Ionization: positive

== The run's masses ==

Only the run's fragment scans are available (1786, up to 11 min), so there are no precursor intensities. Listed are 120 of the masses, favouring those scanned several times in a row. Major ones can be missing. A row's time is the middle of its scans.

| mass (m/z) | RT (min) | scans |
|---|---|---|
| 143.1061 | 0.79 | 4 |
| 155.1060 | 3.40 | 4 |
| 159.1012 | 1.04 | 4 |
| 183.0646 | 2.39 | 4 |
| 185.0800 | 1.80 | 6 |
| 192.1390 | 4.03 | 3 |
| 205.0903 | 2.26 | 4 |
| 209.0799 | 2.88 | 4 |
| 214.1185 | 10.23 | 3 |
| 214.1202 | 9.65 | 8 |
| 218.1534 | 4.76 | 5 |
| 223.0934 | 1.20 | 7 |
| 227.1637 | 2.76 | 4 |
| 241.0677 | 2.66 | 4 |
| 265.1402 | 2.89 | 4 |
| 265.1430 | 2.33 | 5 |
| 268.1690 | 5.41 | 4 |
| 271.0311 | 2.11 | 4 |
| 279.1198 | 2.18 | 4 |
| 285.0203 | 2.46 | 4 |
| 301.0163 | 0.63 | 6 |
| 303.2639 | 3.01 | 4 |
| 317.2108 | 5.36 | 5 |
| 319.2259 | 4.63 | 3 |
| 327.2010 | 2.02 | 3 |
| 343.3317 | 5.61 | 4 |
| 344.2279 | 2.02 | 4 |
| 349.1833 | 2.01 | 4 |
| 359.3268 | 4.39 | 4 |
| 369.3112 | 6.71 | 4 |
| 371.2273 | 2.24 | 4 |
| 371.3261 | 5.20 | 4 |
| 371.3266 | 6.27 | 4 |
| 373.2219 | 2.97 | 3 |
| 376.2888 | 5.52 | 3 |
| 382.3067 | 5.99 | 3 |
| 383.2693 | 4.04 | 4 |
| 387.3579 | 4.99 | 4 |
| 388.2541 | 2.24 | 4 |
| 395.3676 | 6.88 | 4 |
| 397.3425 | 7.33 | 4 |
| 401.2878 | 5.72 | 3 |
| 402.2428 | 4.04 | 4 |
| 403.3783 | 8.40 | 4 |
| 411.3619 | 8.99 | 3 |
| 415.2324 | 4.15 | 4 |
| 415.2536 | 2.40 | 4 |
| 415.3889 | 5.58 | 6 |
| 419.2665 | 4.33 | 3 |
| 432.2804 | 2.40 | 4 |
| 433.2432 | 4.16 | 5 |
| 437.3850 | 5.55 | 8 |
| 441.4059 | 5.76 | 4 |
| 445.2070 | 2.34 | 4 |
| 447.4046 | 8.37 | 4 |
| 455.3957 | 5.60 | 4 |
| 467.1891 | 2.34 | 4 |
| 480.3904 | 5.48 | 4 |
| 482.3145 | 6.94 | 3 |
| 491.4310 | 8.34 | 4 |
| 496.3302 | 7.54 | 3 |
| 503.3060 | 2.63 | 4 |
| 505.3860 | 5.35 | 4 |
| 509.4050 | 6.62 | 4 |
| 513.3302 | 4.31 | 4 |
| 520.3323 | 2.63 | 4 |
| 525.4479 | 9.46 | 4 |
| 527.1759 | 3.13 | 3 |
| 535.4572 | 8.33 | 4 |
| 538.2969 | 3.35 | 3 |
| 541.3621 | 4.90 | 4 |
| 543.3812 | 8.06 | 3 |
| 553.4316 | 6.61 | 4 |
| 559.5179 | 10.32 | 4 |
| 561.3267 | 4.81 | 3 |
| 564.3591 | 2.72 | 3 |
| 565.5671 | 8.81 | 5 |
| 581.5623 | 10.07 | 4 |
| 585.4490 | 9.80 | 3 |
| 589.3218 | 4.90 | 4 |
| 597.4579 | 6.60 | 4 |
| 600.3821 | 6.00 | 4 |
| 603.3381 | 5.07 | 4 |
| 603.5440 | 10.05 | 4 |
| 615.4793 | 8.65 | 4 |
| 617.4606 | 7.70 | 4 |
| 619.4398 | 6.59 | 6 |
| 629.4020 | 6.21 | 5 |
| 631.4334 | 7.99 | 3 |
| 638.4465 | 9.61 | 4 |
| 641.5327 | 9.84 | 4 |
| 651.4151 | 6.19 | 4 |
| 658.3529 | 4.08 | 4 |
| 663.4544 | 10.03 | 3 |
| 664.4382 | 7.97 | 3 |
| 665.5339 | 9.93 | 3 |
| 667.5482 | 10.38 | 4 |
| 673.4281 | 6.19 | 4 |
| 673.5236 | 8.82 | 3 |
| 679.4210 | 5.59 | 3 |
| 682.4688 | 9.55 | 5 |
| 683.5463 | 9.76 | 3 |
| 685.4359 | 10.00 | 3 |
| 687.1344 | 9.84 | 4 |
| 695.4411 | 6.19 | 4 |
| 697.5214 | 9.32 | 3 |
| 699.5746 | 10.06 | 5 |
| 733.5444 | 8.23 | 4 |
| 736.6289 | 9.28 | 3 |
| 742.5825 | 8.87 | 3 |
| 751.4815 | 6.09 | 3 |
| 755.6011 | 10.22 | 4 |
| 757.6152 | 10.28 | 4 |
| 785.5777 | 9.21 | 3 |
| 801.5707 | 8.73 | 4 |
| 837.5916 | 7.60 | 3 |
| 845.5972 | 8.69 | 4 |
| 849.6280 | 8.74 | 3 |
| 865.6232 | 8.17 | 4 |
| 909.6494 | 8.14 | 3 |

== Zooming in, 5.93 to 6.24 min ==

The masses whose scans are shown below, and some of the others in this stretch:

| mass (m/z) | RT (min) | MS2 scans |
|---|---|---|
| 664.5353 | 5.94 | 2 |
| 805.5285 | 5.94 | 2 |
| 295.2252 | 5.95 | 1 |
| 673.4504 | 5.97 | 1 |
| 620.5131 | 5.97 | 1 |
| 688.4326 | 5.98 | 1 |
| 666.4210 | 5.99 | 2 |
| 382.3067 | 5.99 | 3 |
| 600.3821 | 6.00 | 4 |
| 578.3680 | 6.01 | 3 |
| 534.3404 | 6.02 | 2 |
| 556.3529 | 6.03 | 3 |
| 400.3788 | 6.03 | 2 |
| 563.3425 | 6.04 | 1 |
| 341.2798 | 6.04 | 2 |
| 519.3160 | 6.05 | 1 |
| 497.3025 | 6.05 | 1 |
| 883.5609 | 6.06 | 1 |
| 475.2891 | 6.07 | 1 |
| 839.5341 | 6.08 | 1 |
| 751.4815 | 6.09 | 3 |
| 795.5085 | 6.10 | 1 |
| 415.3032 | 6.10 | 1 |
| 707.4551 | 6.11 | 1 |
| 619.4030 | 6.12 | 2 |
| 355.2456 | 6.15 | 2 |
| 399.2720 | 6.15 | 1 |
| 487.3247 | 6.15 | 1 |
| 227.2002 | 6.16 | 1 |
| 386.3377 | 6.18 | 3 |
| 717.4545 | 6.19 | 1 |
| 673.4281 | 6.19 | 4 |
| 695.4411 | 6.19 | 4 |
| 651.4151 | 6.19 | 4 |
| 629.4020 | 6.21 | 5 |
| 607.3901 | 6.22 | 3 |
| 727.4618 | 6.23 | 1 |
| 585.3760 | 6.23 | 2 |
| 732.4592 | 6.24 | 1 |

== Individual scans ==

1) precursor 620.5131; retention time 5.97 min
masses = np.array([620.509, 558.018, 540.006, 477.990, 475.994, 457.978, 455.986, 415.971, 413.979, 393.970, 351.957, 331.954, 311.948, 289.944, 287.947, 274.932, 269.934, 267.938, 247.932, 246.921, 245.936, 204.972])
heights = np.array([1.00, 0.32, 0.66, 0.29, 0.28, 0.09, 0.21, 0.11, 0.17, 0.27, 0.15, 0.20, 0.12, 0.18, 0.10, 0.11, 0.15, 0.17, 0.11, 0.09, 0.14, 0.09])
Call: Likely inorganic or metal-containing ion. Confidence 0.80.

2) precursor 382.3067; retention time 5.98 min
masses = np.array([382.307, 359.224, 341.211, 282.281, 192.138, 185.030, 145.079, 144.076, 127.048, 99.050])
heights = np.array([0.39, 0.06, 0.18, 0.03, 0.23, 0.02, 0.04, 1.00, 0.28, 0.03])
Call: Tentative composition C21H40N3O3+. A better scan would help confirm this. Confidence 0.79.
Peak assignments: 382.307 C21H40N3O3+ (precursor) | 192.138 C12H18NO+ | 144.076 C5H10N3O2+

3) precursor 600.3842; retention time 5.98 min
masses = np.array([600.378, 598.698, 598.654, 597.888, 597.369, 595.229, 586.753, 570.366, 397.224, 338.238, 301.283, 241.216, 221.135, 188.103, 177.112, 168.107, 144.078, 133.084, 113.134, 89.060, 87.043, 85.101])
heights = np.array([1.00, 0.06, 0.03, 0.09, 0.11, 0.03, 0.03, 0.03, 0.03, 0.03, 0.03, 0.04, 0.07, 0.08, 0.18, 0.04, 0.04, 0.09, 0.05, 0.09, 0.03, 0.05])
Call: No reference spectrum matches. No formula scored well. Small ions: 87.043 C4H7O2+, 85.101 C6H13+.

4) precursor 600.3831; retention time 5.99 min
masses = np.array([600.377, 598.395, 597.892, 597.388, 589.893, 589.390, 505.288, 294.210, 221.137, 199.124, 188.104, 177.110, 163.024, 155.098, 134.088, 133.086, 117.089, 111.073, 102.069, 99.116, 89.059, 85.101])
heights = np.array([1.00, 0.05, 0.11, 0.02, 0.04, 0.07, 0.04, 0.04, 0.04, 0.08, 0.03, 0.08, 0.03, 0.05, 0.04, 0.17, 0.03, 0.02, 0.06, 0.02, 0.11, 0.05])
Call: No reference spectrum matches. No formula scored well. Small ions: 133.086 C6H13O3+, 99.116 C7H15+, 89.059 C4H9O2+, 85.101 C6H13+.

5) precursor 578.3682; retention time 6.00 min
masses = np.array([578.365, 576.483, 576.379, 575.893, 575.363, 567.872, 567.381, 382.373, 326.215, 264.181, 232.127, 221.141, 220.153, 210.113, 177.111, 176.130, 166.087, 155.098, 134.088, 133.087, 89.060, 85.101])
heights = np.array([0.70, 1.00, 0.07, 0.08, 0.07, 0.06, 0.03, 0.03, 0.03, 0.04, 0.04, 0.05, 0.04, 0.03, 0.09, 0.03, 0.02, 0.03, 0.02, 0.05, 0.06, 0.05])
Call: Tentative composition C32H52NO8+. This ion alone may not settle the call.

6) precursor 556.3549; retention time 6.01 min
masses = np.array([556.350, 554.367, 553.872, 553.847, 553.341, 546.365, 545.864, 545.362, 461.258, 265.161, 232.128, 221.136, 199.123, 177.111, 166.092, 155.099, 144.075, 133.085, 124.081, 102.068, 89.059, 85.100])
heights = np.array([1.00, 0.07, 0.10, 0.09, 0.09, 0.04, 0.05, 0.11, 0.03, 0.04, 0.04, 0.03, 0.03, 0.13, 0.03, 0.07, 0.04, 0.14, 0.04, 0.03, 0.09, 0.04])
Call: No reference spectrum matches. No formula scored well. Small ions: 133.085 C6H13O3+, 89.059 C4H9O2+, 85.100 C6H13+.

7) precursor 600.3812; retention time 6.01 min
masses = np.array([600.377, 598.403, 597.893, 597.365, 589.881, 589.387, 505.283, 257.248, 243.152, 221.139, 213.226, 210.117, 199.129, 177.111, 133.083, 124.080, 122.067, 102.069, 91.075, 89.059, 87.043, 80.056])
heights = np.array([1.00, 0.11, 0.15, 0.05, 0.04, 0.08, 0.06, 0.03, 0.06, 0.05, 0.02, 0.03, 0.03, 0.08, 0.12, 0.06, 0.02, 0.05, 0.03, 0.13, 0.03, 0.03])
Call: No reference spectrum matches. No formula scored well. Small ions: 91.075 C4H11O2+, 89.059 C4H9O2+, 87.043 C4H7O2+.

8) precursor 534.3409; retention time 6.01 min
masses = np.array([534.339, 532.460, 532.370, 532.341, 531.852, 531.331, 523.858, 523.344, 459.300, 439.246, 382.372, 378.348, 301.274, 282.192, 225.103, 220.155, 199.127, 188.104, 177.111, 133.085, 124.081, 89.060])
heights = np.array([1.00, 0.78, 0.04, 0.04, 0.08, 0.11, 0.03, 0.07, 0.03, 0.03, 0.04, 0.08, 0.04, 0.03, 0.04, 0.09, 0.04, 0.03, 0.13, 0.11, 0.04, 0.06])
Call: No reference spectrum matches. No formula scored well. Small ions: 133.085 C6H13O3+, 89.060 C4H9O2+.

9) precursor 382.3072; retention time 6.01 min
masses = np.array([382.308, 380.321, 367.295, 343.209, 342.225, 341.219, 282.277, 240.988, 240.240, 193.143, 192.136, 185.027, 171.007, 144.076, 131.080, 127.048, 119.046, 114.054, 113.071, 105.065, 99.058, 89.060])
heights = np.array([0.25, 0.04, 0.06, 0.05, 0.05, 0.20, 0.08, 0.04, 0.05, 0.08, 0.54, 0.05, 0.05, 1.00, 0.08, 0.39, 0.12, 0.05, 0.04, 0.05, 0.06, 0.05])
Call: Tentative composition C21H40N3O3+. A better scan would help confirm this.

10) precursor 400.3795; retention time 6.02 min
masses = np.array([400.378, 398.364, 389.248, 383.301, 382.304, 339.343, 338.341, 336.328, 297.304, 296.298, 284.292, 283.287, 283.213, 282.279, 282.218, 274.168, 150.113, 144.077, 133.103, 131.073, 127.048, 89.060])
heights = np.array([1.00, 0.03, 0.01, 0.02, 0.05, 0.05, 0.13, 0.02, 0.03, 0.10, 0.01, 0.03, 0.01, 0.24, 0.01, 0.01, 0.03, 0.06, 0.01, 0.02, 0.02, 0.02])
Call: Tentative composition C24H50NO3+. Confidence 0.84.
Peak assignments: 400.378 C24H50NO3+ (precursor) | 338.341 C22H44NO+ (loss of C2H6O2) | 282.279 C18H36NO+

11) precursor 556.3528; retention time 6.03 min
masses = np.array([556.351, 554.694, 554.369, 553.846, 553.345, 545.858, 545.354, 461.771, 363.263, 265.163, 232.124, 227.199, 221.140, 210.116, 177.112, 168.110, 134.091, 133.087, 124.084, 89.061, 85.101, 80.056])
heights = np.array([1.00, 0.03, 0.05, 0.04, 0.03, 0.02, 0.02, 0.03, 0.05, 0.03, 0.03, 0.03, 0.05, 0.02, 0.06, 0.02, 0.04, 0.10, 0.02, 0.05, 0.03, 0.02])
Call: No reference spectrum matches. No formula scored well. Small ions: 85.101 C6H13+.

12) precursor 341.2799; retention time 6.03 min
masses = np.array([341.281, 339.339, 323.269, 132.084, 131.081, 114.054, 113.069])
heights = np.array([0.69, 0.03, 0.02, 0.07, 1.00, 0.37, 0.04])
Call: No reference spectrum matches. Formula candidates: C19H37N2O3+, score 0.94. If right, neutral C19H36N2O3, [M+H]+. If C19H37N2O3+: assigned product ions: 131.081 C5H11N2O2+, 114.054 C5H8NO2+.

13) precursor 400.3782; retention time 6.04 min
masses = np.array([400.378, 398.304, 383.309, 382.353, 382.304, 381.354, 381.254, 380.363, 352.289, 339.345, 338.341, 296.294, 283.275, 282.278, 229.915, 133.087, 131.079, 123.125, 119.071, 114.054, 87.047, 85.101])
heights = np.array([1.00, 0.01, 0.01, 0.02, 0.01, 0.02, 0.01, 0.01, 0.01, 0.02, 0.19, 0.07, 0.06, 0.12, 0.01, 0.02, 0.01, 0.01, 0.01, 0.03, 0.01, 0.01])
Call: Ion formula C24H50NO3+; adduct and structure open. Confidence 0.96.
Peak assignments: 400.378 C24H50NO3+ (precursor) | 338.341 C22H44NO+ (loss of C2H6O2) | 296.294 C19H38NO+ | 282.278 C18H36NO+ | 114.054 C5H8NO2+ | 85.101 C6H13+

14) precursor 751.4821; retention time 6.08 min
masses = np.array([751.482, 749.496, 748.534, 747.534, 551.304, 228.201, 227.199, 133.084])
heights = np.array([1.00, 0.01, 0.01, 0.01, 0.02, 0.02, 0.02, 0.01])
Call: Tentative composition C36H72NaO14+.

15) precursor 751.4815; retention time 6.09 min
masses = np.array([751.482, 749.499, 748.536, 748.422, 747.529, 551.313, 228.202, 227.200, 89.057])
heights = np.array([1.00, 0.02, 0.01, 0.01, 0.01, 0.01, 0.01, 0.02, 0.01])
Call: [M+Na]+ of C36H72O14; a weak lead is CCCCCCCCCCCC(=O)OCCOCCOCCOCCOCCOCCOCCOCCOCCOCCOCCOCCO or something close to it.

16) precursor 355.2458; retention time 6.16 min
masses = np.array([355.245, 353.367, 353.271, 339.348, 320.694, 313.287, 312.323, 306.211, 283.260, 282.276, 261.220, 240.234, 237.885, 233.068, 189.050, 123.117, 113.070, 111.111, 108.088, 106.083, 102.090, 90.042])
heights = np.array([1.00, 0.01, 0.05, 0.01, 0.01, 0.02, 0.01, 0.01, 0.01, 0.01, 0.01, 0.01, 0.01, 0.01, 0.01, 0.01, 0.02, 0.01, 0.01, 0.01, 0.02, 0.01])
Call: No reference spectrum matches. No formula scored well. Small ions: 113.070 C5H9N2O+.

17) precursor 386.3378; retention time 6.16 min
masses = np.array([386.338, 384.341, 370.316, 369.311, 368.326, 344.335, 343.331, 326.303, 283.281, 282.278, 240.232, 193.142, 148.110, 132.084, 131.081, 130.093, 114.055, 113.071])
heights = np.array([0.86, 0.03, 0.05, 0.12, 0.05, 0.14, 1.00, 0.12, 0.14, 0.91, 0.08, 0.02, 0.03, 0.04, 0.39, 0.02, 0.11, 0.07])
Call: C21H44N3O3+; most likely C21H43N3O3 as [M+H]+. No structure assigned. Confidence 0.97.
Chance of each structure for C21H43N3O3 [M+H]+: CCCCCCCCCCCCCCCC(=O)NCCN(CCO)C(N)=O (in silico), p=21% | other, p=79%
Peak assignments: 386.338 C21H44N3O3+ (precursor) | 368.326 C21H42N3O2+ (loss of H2O) | 343.331 C20H43N2O2+ (loss of HNCO) | 326.303 C20H40NO2+ (loss of CH4N2O) | 282.278 C18H36NO+ | 240.232 C15H30NO+ | 131.081 C5H11N2O2+ | 114.055 C5H8NO2+ | 113.071 C5H9N2O+

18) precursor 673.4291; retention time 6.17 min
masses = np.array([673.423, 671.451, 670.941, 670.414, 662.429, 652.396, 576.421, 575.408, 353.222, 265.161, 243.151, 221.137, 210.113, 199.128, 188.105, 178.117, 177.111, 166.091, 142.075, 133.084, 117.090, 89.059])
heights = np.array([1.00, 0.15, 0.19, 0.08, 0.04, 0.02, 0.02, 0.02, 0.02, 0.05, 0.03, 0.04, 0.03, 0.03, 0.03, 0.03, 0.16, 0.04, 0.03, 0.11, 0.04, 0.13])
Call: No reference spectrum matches. No formula scored well. Small ions: 117.090 C6H13O2+, 89.059 C4H9O2+.

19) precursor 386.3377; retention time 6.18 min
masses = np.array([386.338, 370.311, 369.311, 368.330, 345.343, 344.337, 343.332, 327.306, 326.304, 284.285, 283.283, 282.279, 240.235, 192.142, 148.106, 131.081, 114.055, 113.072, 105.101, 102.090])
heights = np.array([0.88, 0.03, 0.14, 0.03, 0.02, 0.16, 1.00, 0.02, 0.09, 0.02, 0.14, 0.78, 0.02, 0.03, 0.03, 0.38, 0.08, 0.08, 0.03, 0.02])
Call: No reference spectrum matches. No formula scored well. Small ions: 131.081 C5H11N2O2+, 114.055 C5H8NO2+.

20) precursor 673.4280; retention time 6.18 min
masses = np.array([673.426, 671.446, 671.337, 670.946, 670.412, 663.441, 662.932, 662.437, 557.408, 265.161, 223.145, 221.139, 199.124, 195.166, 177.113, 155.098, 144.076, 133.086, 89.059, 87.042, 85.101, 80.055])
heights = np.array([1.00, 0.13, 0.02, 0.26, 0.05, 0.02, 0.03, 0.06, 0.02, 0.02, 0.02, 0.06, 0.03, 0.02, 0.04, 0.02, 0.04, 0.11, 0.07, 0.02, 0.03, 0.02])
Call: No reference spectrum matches. No formula scored well. Small ions: 133.086 C6H13O3+, 89.059 C4H9O2+, 85.101 C6H13+.

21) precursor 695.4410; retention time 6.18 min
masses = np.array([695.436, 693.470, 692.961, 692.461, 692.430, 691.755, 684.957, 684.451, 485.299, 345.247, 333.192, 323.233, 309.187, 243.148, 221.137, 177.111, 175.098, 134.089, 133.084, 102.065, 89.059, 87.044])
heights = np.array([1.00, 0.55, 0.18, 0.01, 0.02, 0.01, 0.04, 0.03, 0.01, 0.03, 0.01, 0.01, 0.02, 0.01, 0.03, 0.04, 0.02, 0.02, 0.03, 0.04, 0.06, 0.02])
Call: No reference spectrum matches. No formula scored well. Small ions: 102.065 C3H8N3O+, 89.059 C4H9O2+.

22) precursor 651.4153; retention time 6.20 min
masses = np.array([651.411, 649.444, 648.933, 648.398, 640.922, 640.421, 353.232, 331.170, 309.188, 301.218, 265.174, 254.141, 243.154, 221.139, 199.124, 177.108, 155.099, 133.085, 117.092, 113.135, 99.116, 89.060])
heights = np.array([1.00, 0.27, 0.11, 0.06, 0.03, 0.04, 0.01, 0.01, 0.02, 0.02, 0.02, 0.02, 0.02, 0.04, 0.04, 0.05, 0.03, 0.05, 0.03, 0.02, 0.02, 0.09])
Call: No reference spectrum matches. No formula scored well. Small ions: 99.116 C7H15+, 89.060 C4H9O2+.

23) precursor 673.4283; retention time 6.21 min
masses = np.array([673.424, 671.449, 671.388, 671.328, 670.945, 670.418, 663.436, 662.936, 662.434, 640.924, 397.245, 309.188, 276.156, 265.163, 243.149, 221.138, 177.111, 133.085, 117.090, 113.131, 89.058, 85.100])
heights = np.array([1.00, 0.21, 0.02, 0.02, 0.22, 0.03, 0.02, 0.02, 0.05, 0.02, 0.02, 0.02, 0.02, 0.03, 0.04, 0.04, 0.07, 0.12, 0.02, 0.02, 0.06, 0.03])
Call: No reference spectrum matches. No formula scored well. Small ions: 133.085 C6H13O3+.

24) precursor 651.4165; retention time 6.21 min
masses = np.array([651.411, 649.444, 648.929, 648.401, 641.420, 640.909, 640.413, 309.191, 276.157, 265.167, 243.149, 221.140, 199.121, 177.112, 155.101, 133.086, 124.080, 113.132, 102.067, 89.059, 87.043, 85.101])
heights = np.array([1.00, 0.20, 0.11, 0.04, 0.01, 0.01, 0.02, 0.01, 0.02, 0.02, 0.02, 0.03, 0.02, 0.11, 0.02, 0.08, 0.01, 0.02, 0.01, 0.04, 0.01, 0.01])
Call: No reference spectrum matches. No formula scored well. Small ions: 113.132 C8H17+, 89.059 C4H9O2+, 87.043 C4H7O2+, 85.101 C6H13+.

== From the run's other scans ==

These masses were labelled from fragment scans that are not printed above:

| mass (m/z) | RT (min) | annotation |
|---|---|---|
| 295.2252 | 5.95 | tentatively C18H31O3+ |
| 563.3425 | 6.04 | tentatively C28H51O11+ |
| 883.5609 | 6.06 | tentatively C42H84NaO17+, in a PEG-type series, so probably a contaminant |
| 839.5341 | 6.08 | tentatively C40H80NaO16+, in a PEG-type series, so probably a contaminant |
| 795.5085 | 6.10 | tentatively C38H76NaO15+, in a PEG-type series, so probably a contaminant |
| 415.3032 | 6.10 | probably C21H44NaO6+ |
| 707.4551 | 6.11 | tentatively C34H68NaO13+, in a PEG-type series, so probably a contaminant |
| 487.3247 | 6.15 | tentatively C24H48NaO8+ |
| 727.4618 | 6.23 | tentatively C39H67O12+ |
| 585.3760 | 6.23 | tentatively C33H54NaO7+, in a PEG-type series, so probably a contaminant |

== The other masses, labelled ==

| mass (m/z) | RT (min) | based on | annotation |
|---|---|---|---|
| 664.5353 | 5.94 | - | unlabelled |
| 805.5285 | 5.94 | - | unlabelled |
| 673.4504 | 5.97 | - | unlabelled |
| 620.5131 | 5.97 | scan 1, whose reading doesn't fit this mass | unlabelled |
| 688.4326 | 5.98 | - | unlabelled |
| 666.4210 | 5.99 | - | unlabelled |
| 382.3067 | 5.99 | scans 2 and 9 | tentatively C21H40N3O3+ |
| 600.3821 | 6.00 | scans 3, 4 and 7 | unlabelled |
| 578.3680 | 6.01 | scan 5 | tentatively C32H52NO8+ |
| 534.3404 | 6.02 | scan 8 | unlabelled |
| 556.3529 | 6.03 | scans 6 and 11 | unlabelled |
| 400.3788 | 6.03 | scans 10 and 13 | tentatively C24H50NO3+ |
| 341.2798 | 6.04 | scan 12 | unlabelled |
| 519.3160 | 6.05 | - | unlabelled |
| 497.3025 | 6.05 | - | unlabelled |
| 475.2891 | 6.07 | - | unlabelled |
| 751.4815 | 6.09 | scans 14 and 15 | tentatively CCCCCCCCCCCC(=O)OCCOCCOCCOCCOCCOCCOCCOCCOCCOCCOCCOCCO or an isomer, C36H72O14 [M+Na]+, usually a lab contaminant |
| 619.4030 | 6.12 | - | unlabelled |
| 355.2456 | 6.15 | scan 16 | unlabelled |
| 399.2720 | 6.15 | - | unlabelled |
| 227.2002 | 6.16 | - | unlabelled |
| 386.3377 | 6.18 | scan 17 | probably C21H43N3O3 [M+H]+ |
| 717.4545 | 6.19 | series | likely a PEG-type polymer or detergent, in a series 44.026 Da apart in neutral mass |
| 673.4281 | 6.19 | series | likely a PEG-type polymer or detergent, in a series 44.026 Da apart in neutral mass |
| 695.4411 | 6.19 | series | likely a PEG-type polymer or detergent, in a series 44.026 Da apart in neutral mass |
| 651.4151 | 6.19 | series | likely a PEG-type polymer or detergent, in a series 44.026 Da apart in neutral mass |
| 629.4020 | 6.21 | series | likely a PEG-type polymer or detergent, in a series 44.026 Da apart in neutral mass |
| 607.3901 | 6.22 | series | likely a PEG-type polymer or detergent, in a series 44.026 Da apart in neutral mass |
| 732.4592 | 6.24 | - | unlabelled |